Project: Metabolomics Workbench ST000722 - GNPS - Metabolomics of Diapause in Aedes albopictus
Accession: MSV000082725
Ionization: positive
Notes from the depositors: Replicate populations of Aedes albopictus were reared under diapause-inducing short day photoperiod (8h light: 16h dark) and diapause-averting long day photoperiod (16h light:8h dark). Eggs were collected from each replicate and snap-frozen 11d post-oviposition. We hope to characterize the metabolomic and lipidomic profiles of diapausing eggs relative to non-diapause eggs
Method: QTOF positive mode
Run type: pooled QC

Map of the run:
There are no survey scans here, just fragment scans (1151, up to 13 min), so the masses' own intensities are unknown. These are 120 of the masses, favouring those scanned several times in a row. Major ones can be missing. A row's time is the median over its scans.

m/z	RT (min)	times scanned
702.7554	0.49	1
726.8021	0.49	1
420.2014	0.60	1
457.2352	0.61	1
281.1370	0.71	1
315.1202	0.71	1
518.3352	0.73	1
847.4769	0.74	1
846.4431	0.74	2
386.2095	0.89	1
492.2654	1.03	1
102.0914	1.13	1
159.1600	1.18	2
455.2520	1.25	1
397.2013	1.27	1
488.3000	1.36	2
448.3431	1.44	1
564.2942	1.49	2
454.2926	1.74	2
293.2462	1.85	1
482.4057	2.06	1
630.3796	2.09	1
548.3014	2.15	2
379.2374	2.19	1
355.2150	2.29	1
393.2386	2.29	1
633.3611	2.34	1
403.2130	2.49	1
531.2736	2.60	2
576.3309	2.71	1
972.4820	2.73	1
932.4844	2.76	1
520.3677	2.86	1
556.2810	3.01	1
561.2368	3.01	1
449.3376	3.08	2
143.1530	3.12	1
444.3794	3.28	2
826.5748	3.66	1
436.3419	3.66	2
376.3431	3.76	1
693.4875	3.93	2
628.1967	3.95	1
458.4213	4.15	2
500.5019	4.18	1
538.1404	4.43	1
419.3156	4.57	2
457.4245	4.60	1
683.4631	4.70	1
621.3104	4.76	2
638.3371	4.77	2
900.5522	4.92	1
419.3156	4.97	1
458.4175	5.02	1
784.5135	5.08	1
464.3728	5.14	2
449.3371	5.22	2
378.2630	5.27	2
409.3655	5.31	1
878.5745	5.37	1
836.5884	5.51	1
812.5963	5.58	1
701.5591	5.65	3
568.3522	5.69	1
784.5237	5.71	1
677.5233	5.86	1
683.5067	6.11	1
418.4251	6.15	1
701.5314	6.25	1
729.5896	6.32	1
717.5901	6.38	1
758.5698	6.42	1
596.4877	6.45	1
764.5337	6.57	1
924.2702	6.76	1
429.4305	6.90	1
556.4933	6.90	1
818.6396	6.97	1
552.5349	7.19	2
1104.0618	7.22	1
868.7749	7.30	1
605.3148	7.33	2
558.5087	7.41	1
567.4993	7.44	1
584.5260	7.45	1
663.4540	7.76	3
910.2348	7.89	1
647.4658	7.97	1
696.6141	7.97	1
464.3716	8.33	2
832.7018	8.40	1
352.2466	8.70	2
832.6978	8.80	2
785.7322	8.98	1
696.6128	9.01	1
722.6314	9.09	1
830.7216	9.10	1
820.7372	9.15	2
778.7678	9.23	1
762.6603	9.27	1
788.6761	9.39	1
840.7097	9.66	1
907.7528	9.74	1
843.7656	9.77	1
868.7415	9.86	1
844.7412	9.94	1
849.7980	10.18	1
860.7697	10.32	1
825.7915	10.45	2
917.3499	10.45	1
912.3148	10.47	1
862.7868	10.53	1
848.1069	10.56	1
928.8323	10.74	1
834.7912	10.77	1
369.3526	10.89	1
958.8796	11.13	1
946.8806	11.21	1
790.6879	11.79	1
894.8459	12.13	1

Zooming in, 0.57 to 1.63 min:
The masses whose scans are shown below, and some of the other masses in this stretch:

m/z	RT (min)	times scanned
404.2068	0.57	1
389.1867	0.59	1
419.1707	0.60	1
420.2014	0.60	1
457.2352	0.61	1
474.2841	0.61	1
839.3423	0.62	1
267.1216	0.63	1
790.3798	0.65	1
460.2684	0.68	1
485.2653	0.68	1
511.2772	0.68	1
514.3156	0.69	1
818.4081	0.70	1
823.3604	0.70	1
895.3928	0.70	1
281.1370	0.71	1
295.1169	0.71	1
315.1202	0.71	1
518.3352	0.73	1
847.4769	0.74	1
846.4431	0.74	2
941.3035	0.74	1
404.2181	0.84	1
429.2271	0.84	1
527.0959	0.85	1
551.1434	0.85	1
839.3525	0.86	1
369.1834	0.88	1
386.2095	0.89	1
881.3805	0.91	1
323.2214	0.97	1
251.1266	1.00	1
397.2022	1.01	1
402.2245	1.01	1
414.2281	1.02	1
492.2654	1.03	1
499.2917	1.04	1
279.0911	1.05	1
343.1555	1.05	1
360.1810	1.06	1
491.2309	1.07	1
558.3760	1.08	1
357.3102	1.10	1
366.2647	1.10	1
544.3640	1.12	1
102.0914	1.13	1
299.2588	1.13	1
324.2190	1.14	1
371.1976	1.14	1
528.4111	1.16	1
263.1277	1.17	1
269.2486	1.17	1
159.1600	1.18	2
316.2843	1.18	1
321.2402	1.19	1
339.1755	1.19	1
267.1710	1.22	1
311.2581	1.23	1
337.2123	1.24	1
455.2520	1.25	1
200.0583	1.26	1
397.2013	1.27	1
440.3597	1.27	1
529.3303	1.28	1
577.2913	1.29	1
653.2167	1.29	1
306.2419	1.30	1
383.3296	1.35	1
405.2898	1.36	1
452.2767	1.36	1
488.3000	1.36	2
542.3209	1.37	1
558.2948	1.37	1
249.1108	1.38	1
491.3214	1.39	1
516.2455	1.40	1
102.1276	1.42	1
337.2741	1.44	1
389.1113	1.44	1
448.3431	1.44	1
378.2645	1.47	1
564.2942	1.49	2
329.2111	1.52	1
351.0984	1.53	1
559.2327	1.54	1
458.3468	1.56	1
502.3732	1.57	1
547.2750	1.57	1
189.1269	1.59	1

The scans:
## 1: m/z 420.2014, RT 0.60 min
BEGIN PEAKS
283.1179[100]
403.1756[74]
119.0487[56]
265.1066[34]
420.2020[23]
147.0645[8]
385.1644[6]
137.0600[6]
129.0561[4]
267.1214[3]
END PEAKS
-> Ranked ion formulas (unconfirmed): C22H30NO7+, score 0.78. The first would be C22H26O7 as [M+NH4]+. If C22H30NO7+: fragment formulas: 403.1756 C22H27O7+, 385.1644 C22H25O6+, 283.1179 C14H19O6+, 265.1066 C14H17O5+, 147.0645 C6H11O4+, 137.0600 C8H9O2+, 119.0487 C8H7O+. Losses from the precursor: NH3 to 403.1756.

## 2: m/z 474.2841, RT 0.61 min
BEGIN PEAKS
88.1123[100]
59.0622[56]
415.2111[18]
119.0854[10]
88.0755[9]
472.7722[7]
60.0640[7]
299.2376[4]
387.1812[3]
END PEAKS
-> Losses from the precursor: C3H9N to 415.2111. Low-mass fragments fit 119.0854 C9H11+, 88.1123 C5H14N+, 88.0755 C4H10NO+.

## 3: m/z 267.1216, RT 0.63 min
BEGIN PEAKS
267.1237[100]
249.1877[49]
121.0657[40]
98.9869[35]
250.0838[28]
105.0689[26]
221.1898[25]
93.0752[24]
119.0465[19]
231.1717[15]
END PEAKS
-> Tentative composition C14H19O5+. This scan alone may not settle the call.

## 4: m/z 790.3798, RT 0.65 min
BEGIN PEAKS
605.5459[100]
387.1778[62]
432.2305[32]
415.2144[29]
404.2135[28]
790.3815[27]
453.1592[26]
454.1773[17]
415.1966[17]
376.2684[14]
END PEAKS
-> Tentative composition C44H56NO12+. Another ion of the same compound would help confirm this. (p = 0.66).
Peak formulas, by exact mass: 376.2684 = C19H38NO6+ | 387.1778 = C22H27O6+ | 404.2135 = C15H34NO11+ | 415.1966 = C20H31O9+ | 432.2305 = C31H30NO+ | 453.1592 = C28H23NO5+• | 454.1773 = C29H26O5+• | 790.3815 = C44H56NO12+ (precursor)

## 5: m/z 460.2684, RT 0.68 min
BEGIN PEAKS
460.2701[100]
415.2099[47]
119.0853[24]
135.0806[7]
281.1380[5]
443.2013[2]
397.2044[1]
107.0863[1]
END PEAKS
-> Tentative composition C26H38NO6+. (p = 0.59).
Peak formulas, by exact mass: 119.0853 = C9H11+ | 135.0806 = C9H11O+ | 281.1380 = C15H21O5+ | 415.2099 = C24H31O6+ loss of C2H7N | 460.2701 = C26H38NO6+ (precursor)

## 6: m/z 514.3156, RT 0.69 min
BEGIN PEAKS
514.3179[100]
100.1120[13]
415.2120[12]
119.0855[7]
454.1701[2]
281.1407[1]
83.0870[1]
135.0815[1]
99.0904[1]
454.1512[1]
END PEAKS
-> Ranked ion formulas (unconfirmed): C30H44NO6+, score 0.17. Low-mass fragments fit 119.0855 C9H11+, 100.1120 C6H14N+.

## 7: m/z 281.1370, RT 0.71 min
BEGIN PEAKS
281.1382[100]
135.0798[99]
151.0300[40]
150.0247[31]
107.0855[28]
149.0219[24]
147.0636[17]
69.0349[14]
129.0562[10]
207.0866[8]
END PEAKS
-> The ion is C15H21O5+. This scan alone may not settle the call.

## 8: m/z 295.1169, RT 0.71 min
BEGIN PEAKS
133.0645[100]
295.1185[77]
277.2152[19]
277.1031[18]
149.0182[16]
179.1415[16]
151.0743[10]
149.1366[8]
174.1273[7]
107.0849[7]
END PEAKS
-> Tentative composition C15H19O6+. This scan alone may not settle the call. (p = 0.69).
Peak formulas, by exact mass: 107.0849 = C8H11+ | 133.0645 = C9H9O+ | 151.0743 = C9H11O2+ | 295.1185 = C15H19O6+ (precursor)

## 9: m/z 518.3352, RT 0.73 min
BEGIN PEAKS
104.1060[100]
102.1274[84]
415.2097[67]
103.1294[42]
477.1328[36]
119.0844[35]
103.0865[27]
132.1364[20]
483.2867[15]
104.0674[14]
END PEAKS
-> Low-mass fragments fit 104.1060 C5H14NO+, 103.0865 C4H11N2O+, 102.1274 C6H16N+.

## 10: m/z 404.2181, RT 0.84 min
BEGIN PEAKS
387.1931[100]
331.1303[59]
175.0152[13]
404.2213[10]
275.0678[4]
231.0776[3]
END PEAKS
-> Reads as metal adduct ion. (p = 0.57)

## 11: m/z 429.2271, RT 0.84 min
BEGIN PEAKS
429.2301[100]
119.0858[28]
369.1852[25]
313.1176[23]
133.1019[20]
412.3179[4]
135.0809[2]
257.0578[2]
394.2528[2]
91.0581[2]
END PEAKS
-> Low-mass fragments fit 135.0809 C9H11O+, 133.1019 C10H13+, 119.0858 C9H11+.

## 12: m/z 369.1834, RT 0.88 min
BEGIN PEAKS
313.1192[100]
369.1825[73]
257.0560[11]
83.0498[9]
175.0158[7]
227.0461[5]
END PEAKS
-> Tentative composition C21H25N2O4+. (p = 0.73).
Peak formulas, by exact mass: 83.0498 = C5H7O+ | 227.0461 = C12H7N2O3+ | 257.0560 = C13H9N2O4+ | 313.1192 = C17H17N2O4+ loss of C4H8 | 369.1825 = C21H25N2O4+ (precursor)

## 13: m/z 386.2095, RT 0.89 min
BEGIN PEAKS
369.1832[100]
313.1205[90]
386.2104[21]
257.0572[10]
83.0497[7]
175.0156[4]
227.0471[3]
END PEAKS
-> Tentative composition C19H33NO5P+. (p = 0.57).
Peak formulas, by exact mass: 83.0497 = C5H7O+ | 175.0156 = C6H8O4P+ | 257.0572 = C11H14O5P+ | 313.1205 = C15H22O5P+ loss of C4H11N | 369.1832 = C19H30O5P+ loss of NH3 | 386.2104 = C19H33NO5P+ (precursor)

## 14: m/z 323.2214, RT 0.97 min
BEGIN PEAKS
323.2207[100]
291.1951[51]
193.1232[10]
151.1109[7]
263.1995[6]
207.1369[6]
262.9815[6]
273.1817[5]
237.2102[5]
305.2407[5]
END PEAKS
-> Tentative composition C19H31O4+. (p = 0.80). Likely class: Fatty Acyls.
Peak formulas, by exact mass: 151.1109 = C10H15O+ | 193.1232 = C12H17O2+ | 207.1369 = C13H19O2+ | 263.1995 = C17H27O2+ loss of C2H4O2 | 291.1951 = C18H27O3+ loss of CH4O | 323.2207 = C19H31O4+ (precursor)

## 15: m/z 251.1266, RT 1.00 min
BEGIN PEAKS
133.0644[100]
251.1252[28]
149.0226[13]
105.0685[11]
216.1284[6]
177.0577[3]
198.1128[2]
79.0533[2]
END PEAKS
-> C14H19O4+; most likely C14H18O4 as [M+H]+. No structure assigned. (p = 0.81). Likely class: Benzene and substituted derivatives.
Peak formulas, by exact mass: 133.0644 = C9H9O+ | 149.0226 = C8H5O3+ | 251.1252 = C14H19O4+ (precursor)

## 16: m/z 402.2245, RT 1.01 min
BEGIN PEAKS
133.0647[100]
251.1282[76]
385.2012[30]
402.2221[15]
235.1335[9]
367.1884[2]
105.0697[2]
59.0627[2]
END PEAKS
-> Tentative composition C23H32NO5+. (p = 0.67).
Peak formulas, by exact mass: 133.0647 = C9H9O+ | 235.1335 = C14H19O3+ | 251.1282 = C14H19O4+ | 385.2012 = C23H29O5+ loss of NH3

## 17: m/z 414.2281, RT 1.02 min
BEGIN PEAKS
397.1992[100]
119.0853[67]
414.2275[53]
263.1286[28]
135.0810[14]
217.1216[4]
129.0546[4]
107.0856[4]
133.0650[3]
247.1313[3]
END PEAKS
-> C24H32NO5+; most likely C24H28O5 as [M+NH4]+. No structure assigned. (p = 0.88).
Peak formulas, by exact mass: 119.0853 = C9H11+ | 135.0810 = C9H11O+ | 217.1216 = C14H17O2+ | 263.1286 = C15H19O4+ | 397.1992 = C24H29O5+ loss of NH3 | 414.2275 = C24H32NO5+ (precursor)

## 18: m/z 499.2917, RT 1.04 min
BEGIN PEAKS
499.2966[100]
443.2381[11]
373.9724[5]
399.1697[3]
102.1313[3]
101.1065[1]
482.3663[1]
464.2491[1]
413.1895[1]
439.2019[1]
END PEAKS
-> Low-mass fragments fit 101.1065 C5H13N2+.

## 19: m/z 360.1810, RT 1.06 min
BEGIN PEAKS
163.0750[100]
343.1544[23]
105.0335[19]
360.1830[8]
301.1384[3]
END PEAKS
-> [M+NH4]+ of C20H22O5; a weak lead is Di(propylene glycol) dibenzoate, CC(COCC(C)OC(=O)c1ccccc1)OC(=O)c1ccccc1 or something close to it. (p = 0.58).
Candidates for C20H22O5 [M+NH4]+, with the chance of each: 40% Di(propylene glycol) dibenzoate, CC(COCC(C)OC(=O)c1ccccc1)OC(=O)c1ccccc1 | 8% 3-(3-benzoyloxypropoxy)propyl benzoate, O=C(OCCCOCCCOC(=O)c1ccccc1)c1ccccc1 | 4% 2-(2-benzoyloxypropoxy)propyl benzoate, CC(COC(=O)c1ccccc1)OCC(C)OC(=O)c1ccccc1 | 3% 2-(1-benzoyloxypropan-2-yloxy)propyl benzoate, CC(COC(=O)c1ccccc1)OC(C)COC(=O)c1ccccc1 | 45% none of these
Peak formulas, by exact mass: 105.0335 = C7H5O+ | 163.0750 = C10H11O2+ | 343.1544 = C20H23O5+ loss of NH3 | 360.1830 = C20H26NO5+ (precursor)

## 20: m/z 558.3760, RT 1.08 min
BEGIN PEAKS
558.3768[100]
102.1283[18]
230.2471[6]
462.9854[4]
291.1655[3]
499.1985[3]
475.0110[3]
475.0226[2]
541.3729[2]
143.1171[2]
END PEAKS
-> Ranked ion formulas (unconfirmed): C28H52N3O8+, score 0.23. Low-mass fragments fit 102.1283 C6H16N+.

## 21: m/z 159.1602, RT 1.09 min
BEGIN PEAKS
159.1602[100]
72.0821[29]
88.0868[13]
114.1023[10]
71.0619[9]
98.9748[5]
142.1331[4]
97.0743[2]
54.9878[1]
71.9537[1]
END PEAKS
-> C7H19N4+; most likely C7H18N4 as [M+H]+. No structure assigned.

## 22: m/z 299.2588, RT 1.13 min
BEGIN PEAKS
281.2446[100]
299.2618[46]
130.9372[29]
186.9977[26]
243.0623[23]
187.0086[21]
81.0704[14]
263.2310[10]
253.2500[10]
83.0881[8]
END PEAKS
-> The ion is C18H35O3+. This scan alone may not settle the call.

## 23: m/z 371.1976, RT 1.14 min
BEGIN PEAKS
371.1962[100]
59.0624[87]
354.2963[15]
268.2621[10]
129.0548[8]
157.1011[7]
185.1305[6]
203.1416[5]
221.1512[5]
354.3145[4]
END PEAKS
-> Low-mass fragments fit 157.1011 C12H13+, 129.0548 C6H9O3+.

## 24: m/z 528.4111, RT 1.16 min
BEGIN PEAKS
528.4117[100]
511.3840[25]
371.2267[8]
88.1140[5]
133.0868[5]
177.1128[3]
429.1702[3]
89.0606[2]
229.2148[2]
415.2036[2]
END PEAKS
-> [M+NH4]+ of C26H54O9; a weak lead is CCCCCCCCCCOCCOCCOCCOCCOCCOCCOCCOCCO or something close to it. (p = 0.54). Likely class: Organooxygen compounds.
Peak formulas, by exact mass: 89.0606 = C4H9O2+ | 133.0868 = C6H13O3+ | 177.1128 = C8H17O4+ | 229.2148 = C14H29O2+ | 371.2267 = C16H35O9+ | 511.3840 = C26H55O9+ loss of NH3 | 528.4117 = C26H58NO9+ (precursor)

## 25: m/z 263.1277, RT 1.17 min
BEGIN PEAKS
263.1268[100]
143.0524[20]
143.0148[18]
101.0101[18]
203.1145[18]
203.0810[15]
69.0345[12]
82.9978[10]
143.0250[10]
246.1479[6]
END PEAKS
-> Tentative composition C15H19O4+. This scan alone may not settle the call.

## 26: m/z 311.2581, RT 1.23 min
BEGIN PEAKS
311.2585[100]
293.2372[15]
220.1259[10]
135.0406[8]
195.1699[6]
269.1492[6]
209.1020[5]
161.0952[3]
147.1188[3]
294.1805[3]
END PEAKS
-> Tentative composition C19H35O3+. This scan alone may not settle the call.

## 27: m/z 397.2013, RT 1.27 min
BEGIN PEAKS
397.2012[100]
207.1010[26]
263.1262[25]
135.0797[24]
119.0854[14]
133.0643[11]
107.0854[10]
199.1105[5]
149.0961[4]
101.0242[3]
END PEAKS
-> Tentative composition C24H29O5+. (p = 0.58).
Candidates for C24H30O6 [M+H-H2O]+, with the chance of each: 10% Dimethyldibenzylidene sorbitol, Cc1ccc(C2OC3COC(c4ccc(C)c(C)c4)OC3C(C(O)CO)O2)cc1C | 3% Cc1cc(C)cc(C2OC3COC(c4cc(C)cc(C)c4)OC3C(C(O)CO)O2)c1 | 87% none of these
Peak formulas, by exact mass: 101.0242 = C4H5O3+ | 107.0854 = C8H11+ | 119.0854 = C9H11+ | 133.0643 = C9H9O+ | 135.0797 = C9H11O+ | 149.0961 = C10H13O+ | 199.1105 = C14H15O+ | 207.1010 = C12H15O3+ | 263.1262 = C15H19O4+ | 397.2012 = C24H29O5+ (precursor)

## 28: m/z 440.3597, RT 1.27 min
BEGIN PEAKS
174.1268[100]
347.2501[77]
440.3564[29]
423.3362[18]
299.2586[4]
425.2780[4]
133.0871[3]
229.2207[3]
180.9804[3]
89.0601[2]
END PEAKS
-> Tentative composition C22H50NO7+. The call may need more than this one scan. (p = 0.54).
Peak formulas, by exact mass: 174.1268 = C12H16N+ | 440.3564 = C22H50NO7+ (precursor)

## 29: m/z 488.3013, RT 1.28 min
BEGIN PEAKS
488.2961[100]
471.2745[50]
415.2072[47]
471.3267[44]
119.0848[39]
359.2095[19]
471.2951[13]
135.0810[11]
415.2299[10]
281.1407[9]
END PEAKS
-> Losses from the precursor: NH3 to 471.2745. Low-mass fragments fit 135.0810 C9H11O+, 119.0848 C9H11+.

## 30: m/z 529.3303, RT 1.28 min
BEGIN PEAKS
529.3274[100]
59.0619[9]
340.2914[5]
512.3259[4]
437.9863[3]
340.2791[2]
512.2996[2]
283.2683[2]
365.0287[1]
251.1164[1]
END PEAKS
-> No confident match or formula.

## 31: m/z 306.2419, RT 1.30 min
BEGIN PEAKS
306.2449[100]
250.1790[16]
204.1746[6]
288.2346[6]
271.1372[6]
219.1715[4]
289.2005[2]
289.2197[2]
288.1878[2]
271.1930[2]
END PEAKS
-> Losses from the precursor: C4H8 to 250.1790.

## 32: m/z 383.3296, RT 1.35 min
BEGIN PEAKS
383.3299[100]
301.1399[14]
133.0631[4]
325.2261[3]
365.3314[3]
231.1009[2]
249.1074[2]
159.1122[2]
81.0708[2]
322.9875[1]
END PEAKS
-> Low-mass fragments fit 81.0708 C6H9+.

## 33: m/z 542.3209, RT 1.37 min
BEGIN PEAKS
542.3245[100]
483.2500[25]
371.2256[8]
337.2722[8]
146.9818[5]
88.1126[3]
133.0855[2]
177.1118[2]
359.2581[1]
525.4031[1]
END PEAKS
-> A weak lead: LPC 18:2, C26H50NO7P, [M+Na]+. (p = 0.53).
Peak formulas, by exact mass: 88.1126 = C5H14N+ | 146.9818 = C2H5NaO4P+ | 359.2581 = C23H35O3+ | 483.2500 = C23H41NaO7P+ loss of C3H9N | 542.3245 = C26H50NNaO7P+ (precursor)

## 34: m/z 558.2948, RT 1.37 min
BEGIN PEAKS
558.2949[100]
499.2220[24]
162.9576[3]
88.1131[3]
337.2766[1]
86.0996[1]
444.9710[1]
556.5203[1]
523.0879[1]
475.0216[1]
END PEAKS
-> Elutes with scan 33, and the two masses fit one molecule, C26H50NO7P, as [M+Na]+ there and [M+K]+ here. That would make the ion C26H50KNO7P+.
Peak formulas, by exact mass: 499.2220 = C23H41KO7P+ loss of C3H9N | 558.2949 = C26H50KNO7P+ (precursor)

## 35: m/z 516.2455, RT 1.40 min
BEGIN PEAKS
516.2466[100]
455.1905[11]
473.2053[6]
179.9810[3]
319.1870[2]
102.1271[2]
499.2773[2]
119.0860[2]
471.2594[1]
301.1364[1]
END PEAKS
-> Low-mass fragments fit 119.0860 C9H11+, 102.1271 C6H16N+.

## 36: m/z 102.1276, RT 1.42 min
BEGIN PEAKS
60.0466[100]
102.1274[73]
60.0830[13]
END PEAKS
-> Tentative composition C6H16N+.

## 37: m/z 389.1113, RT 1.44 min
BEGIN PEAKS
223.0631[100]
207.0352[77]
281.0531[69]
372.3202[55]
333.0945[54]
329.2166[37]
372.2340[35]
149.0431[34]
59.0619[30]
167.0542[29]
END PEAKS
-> Reads as siloxane background ion. (p = 0.95)

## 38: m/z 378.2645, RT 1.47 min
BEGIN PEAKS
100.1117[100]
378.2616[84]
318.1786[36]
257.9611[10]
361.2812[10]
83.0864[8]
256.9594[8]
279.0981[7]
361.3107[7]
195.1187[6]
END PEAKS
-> Tentative composition C22H36NO4+. The call may need more than this one scan. (p = 0.62).
Candidates for C22H35NO4 [M+H]+, with the chance of each: 10% CCCCCCCCOC(=O)c1ccccc1C(=O)OCCN(CC)CC | 90% none of these
Peak formulas, by exact mass: 83.0864 = C6H11+ | 100.1117 = C6H14N+ | 378.2616 = C22H36NO4+ (precursor)

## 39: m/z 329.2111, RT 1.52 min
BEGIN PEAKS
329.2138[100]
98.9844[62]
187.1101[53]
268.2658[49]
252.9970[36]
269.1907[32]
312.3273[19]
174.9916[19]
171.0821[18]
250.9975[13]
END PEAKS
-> Losses from the precursor: C2H4O2 to 269.1907.

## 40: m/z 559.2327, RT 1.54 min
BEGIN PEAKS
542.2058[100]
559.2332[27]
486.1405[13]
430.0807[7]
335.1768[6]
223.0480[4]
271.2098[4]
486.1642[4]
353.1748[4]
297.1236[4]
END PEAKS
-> Ranked ion formulas (unconfirmed): C25H39N2O10S+, score 0.18; C32H32N4NaO4+, score 0.13. Losses from the precursor: NH3 to 542.2058.

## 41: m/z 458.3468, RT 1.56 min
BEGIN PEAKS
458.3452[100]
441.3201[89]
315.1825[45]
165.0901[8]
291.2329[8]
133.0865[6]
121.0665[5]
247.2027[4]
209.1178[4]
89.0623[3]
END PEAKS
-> Losses from the precursor: NH3 to 441.3201. Low-mass fragments fit 133.0865 C6H13O3+.

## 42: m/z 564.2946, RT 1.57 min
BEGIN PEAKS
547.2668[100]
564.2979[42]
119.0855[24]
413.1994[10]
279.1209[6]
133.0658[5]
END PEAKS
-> Tentative composition C33H42NO7+. (p = 0.57).
Peak formulas, by exact mass: 119.0855 = C9H11+ | 279.1209 = C15H19O5+ | 547.2668 = C33H39O7+ loss of NH3 | 564.2979 = C33H42NO7+ (precursor)

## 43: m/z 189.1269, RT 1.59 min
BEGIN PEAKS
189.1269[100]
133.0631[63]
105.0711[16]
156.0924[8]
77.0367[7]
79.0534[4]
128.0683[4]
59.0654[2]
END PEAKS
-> Tentative composition C13H17O+. The call may need more than this one scan.

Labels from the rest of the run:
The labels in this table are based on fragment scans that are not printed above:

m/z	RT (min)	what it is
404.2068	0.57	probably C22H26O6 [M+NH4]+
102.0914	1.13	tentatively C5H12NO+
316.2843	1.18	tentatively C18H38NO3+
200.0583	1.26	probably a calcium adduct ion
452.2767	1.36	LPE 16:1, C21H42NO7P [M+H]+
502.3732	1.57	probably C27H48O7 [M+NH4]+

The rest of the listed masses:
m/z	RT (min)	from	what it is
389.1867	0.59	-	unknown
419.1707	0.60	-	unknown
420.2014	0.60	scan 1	unknown
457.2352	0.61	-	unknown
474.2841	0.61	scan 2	unknown
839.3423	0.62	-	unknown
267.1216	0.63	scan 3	tentatively C14H19O5+
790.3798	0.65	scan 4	tentatively C44H56NO12+
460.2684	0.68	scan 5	tentatively C26H38NO6+
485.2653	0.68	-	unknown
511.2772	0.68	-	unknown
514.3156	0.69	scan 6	unknown
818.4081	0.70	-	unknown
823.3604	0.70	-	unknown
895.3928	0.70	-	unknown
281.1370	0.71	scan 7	probably C15H21O5+
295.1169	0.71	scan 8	tentatively C15H19O6+
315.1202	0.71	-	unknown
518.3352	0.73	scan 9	unknown
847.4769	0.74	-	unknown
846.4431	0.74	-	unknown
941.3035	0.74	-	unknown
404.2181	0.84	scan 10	probably a metal adduct ion
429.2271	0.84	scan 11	unknown
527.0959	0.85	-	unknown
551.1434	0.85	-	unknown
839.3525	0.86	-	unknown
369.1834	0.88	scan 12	tentatively C21H25N2O4+
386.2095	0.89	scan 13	tentatively C19H33NO5P+
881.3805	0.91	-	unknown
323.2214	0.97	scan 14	tentatively C19H31O4+
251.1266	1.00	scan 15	probably C14H18O4 [M+H]+
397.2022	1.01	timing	probably [M+H]+ of the molecule that gives 414.2281 (C24H28O5)
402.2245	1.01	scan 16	tentatively C23H32NO5+
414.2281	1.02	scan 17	probably C24H28O5 [M+NH4]+
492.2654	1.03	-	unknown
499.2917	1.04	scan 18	unknown
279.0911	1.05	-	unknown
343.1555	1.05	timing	probably [M+H]+ of the molecule that gives 360.1810 (tentatively Di(propylene glycol) dibenzoate or an isomer), usually a lab contaminant
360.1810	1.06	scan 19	tentatively Di(propylene glycol) dibenzoate or an isomer, C20H22O5 [M+NH4]+, usually a lab contaminant
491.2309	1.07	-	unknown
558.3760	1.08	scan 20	unknown
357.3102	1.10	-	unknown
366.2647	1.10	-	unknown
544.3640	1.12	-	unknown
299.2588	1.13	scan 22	probably C18H35O3+
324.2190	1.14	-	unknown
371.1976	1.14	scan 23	unknown
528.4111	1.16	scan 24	tentatively CCCCCCCCCCOCCOCCOCCOCCOCCOCCOCCOCCO or an isomer, C26H54O9 [M+NH4]+, usually a lab contaminant
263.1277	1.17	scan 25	tentatively C15H19O4+
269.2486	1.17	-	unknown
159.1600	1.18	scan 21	probably C7H18N4 [M+H]+
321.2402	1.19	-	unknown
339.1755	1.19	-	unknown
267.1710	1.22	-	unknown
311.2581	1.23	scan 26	tentatively C19H35O3+
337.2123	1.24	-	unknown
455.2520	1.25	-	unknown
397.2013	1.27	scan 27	tentatively C24H29O5+
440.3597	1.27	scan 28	tentatively C22H50NO7+
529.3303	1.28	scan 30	unknown
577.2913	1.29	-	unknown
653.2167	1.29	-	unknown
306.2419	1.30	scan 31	unknown
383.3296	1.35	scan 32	unknown
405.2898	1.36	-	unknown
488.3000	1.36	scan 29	unknown
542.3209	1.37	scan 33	tentatively LPC 18:2, C26H50NO7P [M+Na]+
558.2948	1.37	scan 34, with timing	probably [M+K]+ of the molecule that gives 542.3209 (tentatively LPC 18:2)
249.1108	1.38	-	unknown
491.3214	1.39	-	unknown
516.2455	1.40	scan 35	unknown
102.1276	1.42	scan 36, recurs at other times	tentatively C6H16N+ (perhaps background, or a peak's tail)
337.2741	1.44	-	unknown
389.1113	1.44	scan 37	probably a siloxane background ion
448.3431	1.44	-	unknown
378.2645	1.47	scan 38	tentatively C22H36NO4+
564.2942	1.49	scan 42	tentatively C33H42NO7+
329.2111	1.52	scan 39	unknown
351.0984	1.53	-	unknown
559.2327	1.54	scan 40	unknown
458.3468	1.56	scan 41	unknown
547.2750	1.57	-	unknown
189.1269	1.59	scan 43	tentatively C13H17O+

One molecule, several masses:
- At 1.02 min, 2 masses probably come from one molecule, C24H28O5: 414.2281 [M+NH4]+ and 397.2022 [M+H]+.
- At 1.06 min, 2 masses probably come from one molecule, tentatively Di(propylene glycol) dibenzoate or an isomer (C20H22O5), usually a lab contaminant: 360.1810 [M+NH4]+ and 343.1555 [M+H]+.
- At 1.37 min, 2 masses probably come from one molecule, tentatively LPC 18:2 (C26H50NO7P): 542.3209 [M+Na]+ and 558.2948 [M+K]+.